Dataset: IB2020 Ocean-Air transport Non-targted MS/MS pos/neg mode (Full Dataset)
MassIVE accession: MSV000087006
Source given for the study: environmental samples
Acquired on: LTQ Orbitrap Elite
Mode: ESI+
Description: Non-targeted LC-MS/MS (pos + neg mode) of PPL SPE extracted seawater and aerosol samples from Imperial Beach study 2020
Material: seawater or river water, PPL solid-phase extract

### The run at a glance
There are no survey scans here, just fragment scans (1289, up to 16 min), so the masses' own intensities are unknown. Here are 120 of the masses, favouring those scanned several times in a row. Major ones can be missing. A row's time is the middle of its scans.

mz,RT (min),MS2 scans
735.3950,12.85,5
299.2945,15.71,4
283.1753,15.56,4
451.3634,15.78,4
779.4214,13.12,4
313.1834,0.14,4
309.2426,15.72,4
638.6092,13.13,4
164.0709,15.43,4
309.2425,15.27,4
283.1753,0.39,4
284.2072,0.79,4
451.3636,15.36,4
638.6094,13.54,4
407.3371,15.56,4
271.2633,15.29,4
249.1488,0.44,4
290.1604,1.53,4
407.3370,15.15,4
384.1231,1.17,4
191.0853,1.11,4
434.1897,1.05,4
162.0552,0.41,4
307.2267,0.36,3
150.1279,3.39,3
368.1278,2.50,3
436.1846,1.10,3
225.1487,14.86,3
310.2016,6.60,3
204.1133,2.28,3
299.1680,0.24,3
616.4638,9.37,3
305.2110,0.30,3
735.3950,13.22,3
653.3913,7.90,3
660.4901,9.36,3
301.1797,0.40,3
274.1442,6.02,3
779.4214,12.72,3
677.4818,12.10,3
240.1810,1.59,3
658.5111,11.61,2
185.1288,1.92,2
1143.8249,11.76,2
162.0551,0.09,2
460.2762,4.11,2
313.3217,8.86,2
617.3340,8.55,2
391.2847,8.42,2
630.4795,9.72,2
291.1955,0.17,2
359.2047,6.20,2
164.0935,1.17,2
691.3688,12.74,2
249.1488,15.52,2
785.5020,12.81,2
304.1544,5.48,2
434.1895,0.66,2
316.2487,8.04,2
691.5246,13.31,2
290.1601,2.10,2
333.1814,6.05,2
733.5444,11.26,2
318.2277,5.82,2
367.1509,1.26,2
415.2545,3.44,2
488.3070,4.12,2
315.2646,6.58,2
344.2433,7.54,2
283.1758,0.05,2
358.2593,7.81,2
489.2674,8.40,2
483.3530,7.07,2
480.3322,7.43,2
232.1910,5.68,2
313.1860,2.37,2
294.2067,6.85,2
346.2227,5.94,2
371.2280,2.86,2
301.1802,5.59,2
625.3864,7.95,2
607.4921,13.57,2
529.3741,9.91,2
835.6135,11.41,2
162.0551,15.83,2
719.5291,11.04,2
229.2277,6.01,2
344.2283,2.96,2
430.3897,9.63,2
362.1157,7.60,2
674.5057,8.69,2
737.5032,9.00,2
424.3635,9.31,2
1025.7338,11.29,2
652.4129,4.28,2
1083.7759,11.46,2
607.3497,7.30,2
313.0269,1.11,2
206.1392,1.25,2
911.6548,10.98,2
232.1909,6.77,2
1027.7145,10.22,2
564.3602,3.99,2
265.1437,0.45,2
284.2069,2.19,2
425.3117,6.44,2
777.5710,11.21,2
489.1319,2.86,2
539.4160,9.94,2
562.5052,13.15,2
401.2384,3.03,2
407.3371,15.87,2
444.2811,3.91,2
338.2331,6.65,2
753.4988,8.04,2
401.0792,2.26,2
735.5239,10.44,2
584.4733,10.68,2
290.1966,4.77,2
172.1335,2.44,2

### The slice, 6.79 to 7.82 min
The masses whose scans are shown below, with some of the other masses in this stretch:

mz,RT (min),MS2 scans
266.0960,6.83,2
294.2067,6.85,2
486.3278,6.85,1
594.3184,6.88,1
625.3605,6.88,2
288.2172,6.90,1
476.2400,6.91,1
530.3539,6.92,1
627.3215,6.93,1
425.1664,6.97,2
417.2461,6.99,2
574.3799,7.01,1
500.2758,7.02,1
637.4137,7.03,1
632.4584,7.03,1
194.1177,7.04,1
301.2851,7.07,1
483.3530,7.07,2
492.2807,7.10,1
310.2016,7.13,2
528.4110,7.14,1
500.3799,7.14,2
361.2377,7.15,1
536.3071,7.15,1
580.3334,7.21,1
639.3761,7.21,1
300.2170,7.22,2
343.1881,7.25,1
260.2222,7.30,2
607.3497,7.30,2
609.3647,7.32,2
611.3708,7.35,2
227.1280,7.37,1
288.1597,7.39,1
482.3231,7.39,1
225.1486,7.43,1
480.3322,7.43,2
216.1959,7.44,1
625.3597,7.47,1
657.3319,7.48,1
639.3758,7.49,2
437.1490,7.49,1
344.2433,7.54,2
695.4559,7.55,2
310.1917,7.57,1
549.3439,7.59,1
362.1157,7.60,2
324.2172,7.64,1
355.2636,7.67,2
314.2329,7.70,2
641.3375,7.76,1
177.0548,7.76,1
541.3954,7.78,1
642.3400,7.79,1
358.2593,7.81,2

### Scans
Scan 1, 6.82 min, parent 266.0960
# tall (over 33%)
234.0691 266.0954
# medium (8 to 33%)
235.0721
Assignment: Best ion formula, uncertain: C12H16N3O2S+. Estimated probability 0.89.
Peak formulas, by exact mass:
  266.0954 = precursor
  234.0691 = C11H12N3OS+ loss of CH4O

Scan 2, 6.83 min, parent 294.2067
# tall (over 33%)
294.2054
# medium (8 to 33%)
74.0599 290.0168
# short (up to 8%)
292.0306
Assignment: C17H28NO3+; most likely C17H27NO3 as [M+H]+. No structure assigned.

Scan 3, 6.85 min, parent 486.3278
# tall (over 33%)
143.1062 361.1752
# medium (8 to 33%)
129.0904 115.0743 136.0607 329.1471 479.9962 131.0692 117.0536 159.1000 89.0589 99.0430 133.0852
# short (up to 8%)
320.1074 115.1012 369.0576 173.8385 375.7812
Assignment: C22H48NO10+; most likely C22H44O10 as [M+NH4]+. No structure assigned. This scan alone may not settle the call. Estimated probability 0.93.
Possible structures for C22H44O10 [M+NH4]+ (probability):
  CCCCCC(=O)OCCOCCOCCOCCOCCOCCOCCOCCO 0.46
  not listed 0.54
Peak formulas, by exact mass:
  159.1000 = C8H15O3+
  143.1062 = C8H15O2+
  133.0852 = C6H13O3+
  131.0692 = C6H11O3+
  129.0904 = C7H13O2+
  117.0536 = C5H9O3+
  115.0743 = C6H11O2+
  99.0430 = C5H7O2+
  89.0589 = C4H9O2+

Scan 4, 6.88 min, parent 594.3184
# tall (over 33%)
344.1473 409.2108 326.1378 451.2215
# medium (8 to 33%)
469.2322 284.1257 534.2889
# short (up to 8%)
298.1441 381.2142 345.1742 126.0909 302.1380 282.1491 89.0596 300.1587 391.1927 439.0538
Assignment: Low-mass fragments fit 126.0909 C7H12NO+, 89.0596 C4H9O2+.

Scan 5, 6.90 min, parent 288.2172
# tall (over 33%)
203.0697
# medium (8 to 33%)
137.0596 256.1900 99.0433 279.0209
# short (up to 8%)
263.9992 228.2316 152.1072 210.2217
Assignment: Best ion formula, uncertain: C15H30NO4+.

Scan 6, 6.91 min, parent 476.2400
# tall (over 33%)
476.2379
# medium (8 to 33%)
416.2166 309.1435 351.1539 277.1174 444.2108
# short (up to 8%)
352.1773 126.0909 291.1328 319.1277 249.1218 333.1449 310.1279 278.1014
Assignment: Best ion formula, uncertain: C24H34N3O7+. Estimated probability 0.51.
Peak formulas, by exact mass:
  476.2379 = precursor
  444.2108 = C23H30N3O6+ loss of CH4O
  416.2166 = C22H30N3O5+ loss of C2H4O2
  352.1773 = C21H24N2O3+•
  351.1539 = C17H23N2O6+ loss of C7H11NO
  319.1277 = C16H19N2O5+ loss of C8H15NO2
  310.1279 = C15H20NO6+ loss of C9H14N2O
  309.1435 = C15H21N2O5+ loss of C9H13NO2
  291.1328 = C15H19N2O4+ loss of C9H15NO3
  278.1014 = C14H16NO5+ loss of C10H18N2O2
  277.1174 = C14H17N2O4+ loss of C10H17NO3
  249.1218 = C13H17N2O3+
  126.0909 = C7H12NO+

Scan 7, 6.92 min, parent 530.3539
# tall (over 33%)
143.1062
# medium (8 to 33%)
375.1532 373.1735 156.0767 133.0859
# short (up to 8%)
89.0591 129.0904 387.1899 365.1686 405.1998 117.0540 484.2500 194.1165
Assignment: Best ion formula, uncertain: C24H52NO11+. Estimated probability 0.51.
Peak formulas, by exact mass:
  194.1165 = C11H16NO2+
  143.1062 = C8H15O2+
  133.0859 = C6H13O3+
  129.0904 = C7H13O2+
  117.0540 = C5H9O3+
  89.0591 = C4H9O2+

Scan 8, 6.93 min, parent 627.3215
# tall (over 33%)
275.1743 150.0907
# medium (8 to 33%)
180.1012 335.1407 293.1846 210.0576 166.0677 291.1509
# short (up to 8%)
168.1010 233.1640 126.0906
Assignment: C33H47N4O6S+; most likely C33H46N4O6S as [M+H]+. No structure assigned. Estimated probability 0.78.
Peak formulas, by exact mass:
  293.1846 = C16H25N2O3+
  291.1509 = C16H23N2OS+
  275.1743 = C16H23N2O2+
  233.1640 = C14H21N2O+
  210.0576 = C10H12NO2S+
  180.1012 = C10H14NO2+
  168.1010 = C9H14NO2+
  166.0677 = C9H12NS+
  150.0907 = C9H12NO+
  126.0906 = C7H12NO+

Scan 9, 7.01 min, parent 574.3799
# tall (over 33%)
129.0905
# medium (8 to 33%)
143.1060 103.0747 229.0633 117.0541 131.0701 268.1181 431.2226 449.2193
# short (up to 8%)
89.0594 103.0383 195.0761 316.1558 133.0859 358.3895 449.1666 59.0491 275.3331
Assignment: Best ion formula, uncertain: C26H56NO12+. Estimated probability 0.59.
Peak formulas, by exact mass:
  143.1060 = C8H15O2+
  133.0859 = C6H13O3+
  131.0701 = C6H11O3+
  129.0905 = C7H13O2+
  117.0541 = C5H9O3+
  103.0747 = C5H11O2+
  103.0383 = C4H7O3+
  89.0594 = C4H9O2+
  59.0491 = C3H7O+

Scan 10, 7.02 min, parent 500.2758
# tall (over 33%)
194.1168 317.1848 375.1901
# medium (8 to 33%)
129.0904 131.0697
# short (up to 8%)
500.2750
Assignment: Best ion formula, uncertain: C27H38N3O6+. Estimated probability 0.51.
Peak formulas, by exact mass:
  500.2750 = precursor
  375.1901 = C20H27N2O5+ loss of C7H11NO
  317.1848 = C18H25N2O3+ loss of C9H13NO3
  194.1168 = C11H16NO2+
  131.0697 = C6H11O3+
  129.0904 = C7H13O2+

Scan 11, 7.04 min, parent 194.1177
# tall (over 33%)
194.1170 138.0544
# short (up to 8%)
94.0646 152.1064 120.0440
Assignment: Composition C11H16NO2+; not identified further. Estimated probability 1.00. Likely class: Benzene and substituted derivatives.
Peak formulas, by exact mass:
  194.1170 = precursor
  152.1064 = C9H14NO+ loss of C2H2O
  138.0544 = C7H8NO2+ loss of C4H8
  120.0440 = C7H6NO+ loss of C4H10O
  94.0646 = C6H8N+ loss of C5H8O2

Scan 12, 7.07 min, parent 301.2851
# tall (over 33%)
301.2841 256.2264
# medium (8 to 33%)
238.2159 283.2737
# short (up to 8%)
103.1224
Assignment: C17H37N2O2+; most likely C17H36N2O2 as [M+H]+. No structure assigned. Estimated probability 0.88.
Peak formulas, by exact mass:
  301.2841 = precursor
  283.2737 = C17H35N2O+ loss of H2O
  256.2264 = C15H30NO2+ loss of C2H7N
  238.2159 = C15H28NO+
  103.1224 = C5H15N2+ loss of C12H22O2

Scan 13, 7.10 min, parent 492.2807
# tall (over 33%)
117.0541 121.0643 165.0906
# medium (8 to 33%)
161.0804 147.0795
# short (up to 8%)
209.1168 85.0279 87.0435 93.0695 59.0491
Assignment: [M+NH4]+ of C23H38O10; best candidate, uncertain: COC(=O)COCCOCCOCCOCCOCCOCCOCCOc1ccccc1. Estimated probability 0.62. Likely class: Phenol ethers.
Possible structures for C23H38O10 [M+NH4]+ (probability):
  COC(=O)COCCOCCOCCOCCOCCOCCOCCOc1ccccc1 0.62
  O=C(O)CCOCCOCCOCCOCCOCCOCCOCCOc1ccccc1 0.04
  not listed 0.34
Peak formulas, by exact mass:
  209.1168 = C12H17O3+
  165.0906 = C10H13O2+
  161.0804 = C7H13O4+
  147.0795 = C10H11O+
  121.0643 = C8H9O+
  117.0541 = C5H9O3+
  93.0695 = C7H9+
  87.0435 = C4H7O2+
  85.0279 = C4H5O2+
  59.0491 = C3H7O+

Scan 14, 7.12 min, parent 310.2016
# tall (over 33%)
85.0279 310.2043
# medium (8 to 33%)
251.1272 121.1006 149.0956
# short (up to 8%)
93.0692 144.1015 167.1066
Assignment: [M+H]+ of CAR 10:3, C17H27NO4 (rule-based lipid annotation).
Peak formulas, by exact mass:
  251.1272 = C14H19O4+ loss of C3H9N
  167.1066 = C10H15O2+ loss of C7H13NO2
  149.0956 = C10H13O+ loss of C7H15NO3
  144.1015 = C7H14NO2+ loss of C10H14O2
  121.1006 = C9H13+ loss of C8H15NO4
  93.0692 = C7H9+
  85.0279 = C4H5O2+

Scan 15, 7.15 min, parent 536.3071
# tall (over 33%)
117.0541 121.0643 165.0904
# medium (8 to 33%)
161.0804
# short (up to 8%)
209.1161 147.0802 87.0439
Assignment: [M+NH4]+ of C25H42O11; best candidate, uncertain: COC(=O)COCCOCCOCCOCCOCCOCCOCCOCCOc1ccccc1. Estimated probability 0.57. Likely class: Phenol ethers.
Possible structures for C25H42O11 [M+NH4]+ (probability):
  COC(=O)COCCOCCOCCOCCOCCOCCOCCOCCOc1ccccc1 0.57
  O=C(O)CCOCCOCCOCCOCCOCCOCCOCCOCCOc1ccccc1 0.08
  not listed 0.35
Peak formulas, by exact mass:
  209.1161 = C12H17O3+
  165.0904 = C10H13O2+
  161.0804 = C7H13O4+
  147.0802 = C10H11O+
  121.0643 = C8H9O+
  117.0541 = C5H9O3+
  87.0439 = C4H7O2+

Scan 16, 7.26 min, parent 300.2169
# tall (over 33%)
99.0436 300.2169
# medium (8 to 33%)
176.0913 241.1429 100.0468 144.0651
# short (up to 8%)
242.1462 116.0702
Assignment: Composition C16H30NO4+; not identified further. Estimated probability 1.00. Likely class: Fatty Acyls.
Possible structures for C16H30NO4 [M]+ (probability):
  [4-carboxy-3-[(E)-oct-2-enoyl]oxybutyl]-trimethylazanium, CCCCCC=CC(=O)OC(CC[N+](C)(C)C)CC(=O)O 0.23
  not listed 0.77
Peak formulas, by exact mass:
  300.2169 = precursor
  241.1429 = C13H21O4+ loss of C3H9N
  176.0913 = C7H14NO4+ loss of C9H16
  144.0651 = C6H10NO3+ loss of C10H20O
  116.0702 = C5H10NO2+ loss of C11H20O2
  99.0436 = C5H7O2+

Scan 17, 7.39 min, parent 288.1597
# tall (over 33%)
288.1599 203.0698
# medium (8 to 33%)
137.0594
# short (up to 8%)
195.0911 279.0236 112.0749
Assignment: Composition C17H22NO3+; not identified further. Estimated probability 1.00.
Peak formulas, by exact mass:
  288.1599 = precursor
  203.0698 = C12H11O3+ loss of C5H11N
  137.0594 = C8H9O2+ loss of C9H13NO
  112.0749 = C6H10NO+ loss of C11H12O2

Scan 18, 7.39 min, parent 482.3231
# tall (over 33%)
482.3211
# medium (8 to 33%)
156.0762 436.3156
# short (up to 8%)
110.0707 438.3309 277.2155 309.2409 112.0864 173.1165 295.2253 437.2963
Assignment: C25H44N3O6+; most likely C25H43N3O6 as [M+H]+. No structure assigned. Estimated probability 0.75.
Peak formulas, by exact mass:
  482.3211 = precursor
  438.3309 = C24H44N3O4+ loss of CO2
  436.3156 = C24H42N3O4+ loss of CH2O2
  309.2409 = C19H33O3+ loss of C6H11N3O3
  295.2253 = C18H31O3+ loss of C7H13N3O3
  277.2155 = C18H29O2+
  173.1165 = C9H17O3+
  156.0762 = C6H10N3O2+
  112.0864 = C5H10N3+
  110.0707 = C5H8N3+

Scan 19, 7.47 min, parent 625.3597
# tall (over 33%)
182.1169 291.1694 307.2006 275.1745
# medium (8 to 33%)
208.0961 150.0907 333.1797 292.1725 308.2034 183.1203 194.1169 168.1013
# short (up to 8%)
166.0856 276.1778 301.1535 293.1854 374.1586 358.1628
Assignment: Best ion formula, uncertain: C34H49N4O7+. Estimated probability 0.69.
Peak formulas, by exact mass:
  374.1586 = C20H24NO6+
  358.1628 = C20H24NO5+
  333.1797 = C18H25N2O4+
  307.2006 = C17H27N2O3+
  301.1535 = C17H21N2O3+
  293.1854 = C16H25N2O3+
  291.1694 = C16H23N2O3+
  275.1745 = C16H23N2O2+
  208.0961 = C11H14NO3+
  194.1169 = C11H16NO2+
  182.1169 = C10H16NO2+
  168.1013 = C9H14NO2+
  166.0856 = C9H12NO2+
  150.0907 = C9H12NO+

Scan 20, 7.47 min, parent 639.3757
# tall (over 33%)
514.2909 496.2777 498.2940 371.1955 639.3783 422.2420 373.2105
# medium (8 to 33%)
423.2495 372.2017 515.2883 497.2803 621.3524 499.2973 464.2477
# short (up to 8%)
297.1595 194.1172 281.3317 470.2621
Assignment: C35H51N4O7+; most likely C35H50N4O7 as [M+H]+. No structure assigned. Estimated probability 0.80. Likely class: Tetrapyrroles and derivatives.
Peak formulas, by exact mass:
  639.3783 = precursor
  515.2883 = C32H39N2O4+
  514.2909 = C30H42O7+•
  498.2940 = C28H40N3O5+ loss of C7H11NO2
  496.2777 = C28H38N3O5+ loss of C7H13NO2
  470.2621 = C26H36N3O5+ loss of C9H15NO2
  423.2495 = C25H33N3O3+•
  422.2420 = C25H32N3O3+
  373.2105 = C21H29N2O4+
  371.1955 = C21H27N2O4+
  297.1595 = C18H21N2O2+
  194.1172 = C11H16NO2+

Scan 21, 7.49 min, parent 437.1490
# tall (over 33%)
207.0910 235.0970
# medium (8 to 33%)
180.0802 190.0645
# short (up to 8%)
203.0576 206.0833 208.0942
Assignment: [M+H]+ of Losartan carboxylic acid (C22H21ClN6O2); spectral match. CCCCc1nc(Cl)c(C(=O)O)n1Cc1ccc(-c2ccccc2-c2nn[nH]n2)cc1. Belongs to Benzenoids / Benzene and substituted derivatives.
Peak formulas, by exact mass:
  235.0970 = C14H11N4+ (piece *Cc1ccc(-c2ccccc2-c2nn[nH]n2)cc1)
  207.0910 = C14H11N2+
  203.0576 = C8H12ClN2O2+ (piece *n1c(CCCC)nc(Cl)c1C(=O)O)
  190.0645 = C14H8N+
  180.0802 = C13H10N+

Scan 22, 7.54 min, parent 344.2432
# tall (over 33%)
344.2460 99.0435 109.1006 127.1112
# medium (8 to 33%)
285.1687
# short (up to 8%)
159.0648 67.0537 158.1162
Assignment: Precursor loses C3H9N to 285.1687. Tentative formulas, best first: C18H34NO5+, score 0.77. The first would be C18H33NO5 as [M+H]+. Under C18H34NO5+: assigned ions: 285.1687 C15H25O5+, 159.0648 C7H11O4+, 158.1162 C8H16NO2+, 127.1112 C8H15O+, 109.1006 C8H13+, 99.0435 C5H7O2+, 67.0537 C5H7+.

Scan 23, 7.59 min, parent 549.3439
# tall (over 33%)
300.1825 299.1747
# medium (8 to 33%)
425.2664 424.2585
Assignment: Best ion formula, uncertain: C32H45N4O4+. This ion alone may not settle the call. Estimated probability 0.72.
Peak formulas, by exact mass:
  425.2664 = C27H37O4+ loss of C5H8N4
  424.2585 = C25H34N3O3+ loss of C7H11NO
  300.1825 = C18H24N2O2+•
  299.1747 = C18H23N2O2+

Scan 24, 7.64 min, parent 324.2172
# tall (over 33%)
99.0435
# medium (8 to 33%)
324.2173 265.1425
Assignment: Composition C18H30NO4+; not identified further. Estimated probability 1.00.
Peak formulas, by exact mass:
  324.2173 = precursor
  265.1425 = C15H21O4+ loss of C3H9N
  99.0435 = C5H7O2+

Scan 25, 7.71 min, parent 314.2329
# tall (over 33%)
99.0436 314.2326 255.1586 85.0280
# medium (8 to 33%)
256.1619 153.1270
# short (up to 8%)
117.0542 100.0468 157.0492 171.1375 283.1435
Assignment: Composition C17H32NO4+; not identified further. Estimated probability 1.00. Likely class: Fatty Acyls.
Peak formulas, by exact mass:
  314.2326 = precursor
  255.1586 = C14H23O4+ loss of C3H9N
  171.1375 = C10H19O2+ loss of C7H13NO2
  157.0492 = C7H9O4+ loss of C10H23N
  153.1270 = C10H17O+ loss of C7H15NO3
  117.0542 = C5H9O3+ loss of C12H23NO
  99.0436 = C5H7O2+
  85.0280 = C4H5O2+

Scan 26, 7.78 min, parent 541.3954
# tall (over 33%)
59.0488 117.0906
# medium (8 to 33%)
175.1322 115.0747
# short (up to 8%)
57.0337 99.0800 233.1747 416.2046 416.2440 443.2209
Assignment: C27H56O10, seen as [M+H]+. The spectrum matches PPG (9), CC(O)COC(C)COC(C)COC(C)COC(C)COC(C)COC(C)COC(C)COC(C)CO (MSI level 2). (Organooxygen compounds).
Peak formulas, by exact mass:
  233.1747 = C12H25O4+
  175.1322 = C9H19O3+
  117.0906 = C6H13O2+
  115.0747 = C6H11O2+
  99.0800 = C6H11O+
  59.0488 = C3H7O+
  57.0337 = C3H5O+

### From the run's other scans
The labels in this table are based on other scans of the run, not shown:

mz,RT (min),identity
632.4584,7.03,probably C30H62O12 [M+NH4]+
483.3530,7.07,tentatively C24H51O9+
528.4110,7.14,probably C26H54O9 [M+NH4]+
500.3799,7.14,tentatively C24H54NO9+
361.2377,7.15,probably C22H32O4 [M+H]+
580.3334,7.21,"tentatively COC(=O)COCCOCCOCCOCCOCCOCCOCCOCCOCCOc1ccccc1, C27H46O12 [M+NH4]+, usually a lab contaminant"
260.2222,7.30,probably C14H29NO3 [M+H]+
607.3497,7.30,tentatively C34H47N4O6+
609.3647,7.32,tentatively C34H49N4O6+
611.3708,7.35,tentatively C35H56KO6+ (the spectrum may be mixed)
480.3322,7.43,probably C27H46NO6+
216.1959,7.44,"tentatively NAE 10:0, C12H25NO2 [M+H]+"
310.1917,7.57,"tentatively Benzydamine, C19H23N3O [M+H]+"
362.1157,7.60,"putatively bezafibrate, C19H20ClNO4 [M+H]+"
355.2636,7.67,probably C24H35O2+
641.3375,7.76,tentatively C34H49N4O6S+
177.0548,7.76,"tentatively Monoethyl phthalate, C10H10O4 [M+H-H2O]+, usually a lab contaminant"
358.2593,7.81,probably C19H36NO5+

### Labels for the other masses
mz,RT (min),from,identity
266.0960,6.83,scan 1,tentatively C12H16N3O2S+
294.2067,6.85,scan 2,probably C17H27NO3 [M+H]+
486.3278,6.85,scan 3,probably C22H44O10 [M+NH4]+
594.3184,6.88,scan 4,unlabelled
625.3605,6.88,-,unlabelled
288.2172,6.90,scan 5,tentatively C15H30NO4+
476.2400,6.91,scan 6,tentatively C24H34N3O7+
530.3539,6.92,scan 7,tentatively C24H52NO11+
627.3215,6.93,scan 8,probably C33H46N4O6S [M+H]+
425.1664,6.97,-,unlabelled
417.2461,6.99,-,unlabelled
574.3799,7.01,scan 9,tentatively C26H56NO12+
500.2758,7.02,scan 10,tentatively C27H38N3O6+
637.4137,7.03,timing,probably [M+Na]+ of the molecule that gives 632.4584 (C30H62O12)
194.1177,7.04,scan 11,C11H16NO2+
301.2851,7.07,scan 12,probably C17H36N2O2 [M+H]+
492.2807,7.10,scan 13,"tentatively COC(=O)COCCOCCOCCOCCOCCOCCOCCOc1ccccc1, C23H38O10 [M+NH4]+, usually a lab contaminant"
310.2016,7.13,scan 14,"CAR 10:3, C17H27NO4 [M+H]+"
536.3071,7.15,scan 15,"tentatively COC(=O)COCCOCCOCCOCCOCCOCCOCCOCCOc1ccccc1, C25H42O11 [M+NH4]+, usually a lab contaminant"
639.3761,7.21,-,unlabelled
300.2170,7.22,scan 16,C16H30NO4+
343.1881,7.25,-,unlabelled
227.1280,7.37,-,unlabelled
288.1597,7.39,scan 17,C17H22NO3+
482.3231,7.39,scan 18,probably C25H43N3O6 [M+H]+
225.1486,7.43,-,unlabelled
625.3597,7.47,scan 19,tentatively C34H49N4O7+
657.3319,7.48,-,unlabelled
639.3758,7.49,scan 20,probably C35H50N4O7 [M+H]+
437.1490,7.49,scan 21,"putatively Losartan carboxylic acid, C22H21ClN6O2 [M+H]+"
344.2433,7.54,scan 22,unlabelled
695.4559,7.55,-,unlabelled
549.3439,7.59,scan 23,tentatively C32H45N4O4+
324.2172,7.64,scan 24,C18H30NO4+
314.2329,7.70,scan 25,C17H32NO4+
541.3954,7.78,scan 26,"putatively PPG (9), C27H56O10 [M+H]+, usually a lab contaminant"
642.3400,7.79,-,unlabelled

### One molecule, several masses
- At 7.03 min, 2 masses probably come from one molecule, C30H62O12: 632.4584 [M+NH4]+ and 637.4137 [M+Na]+.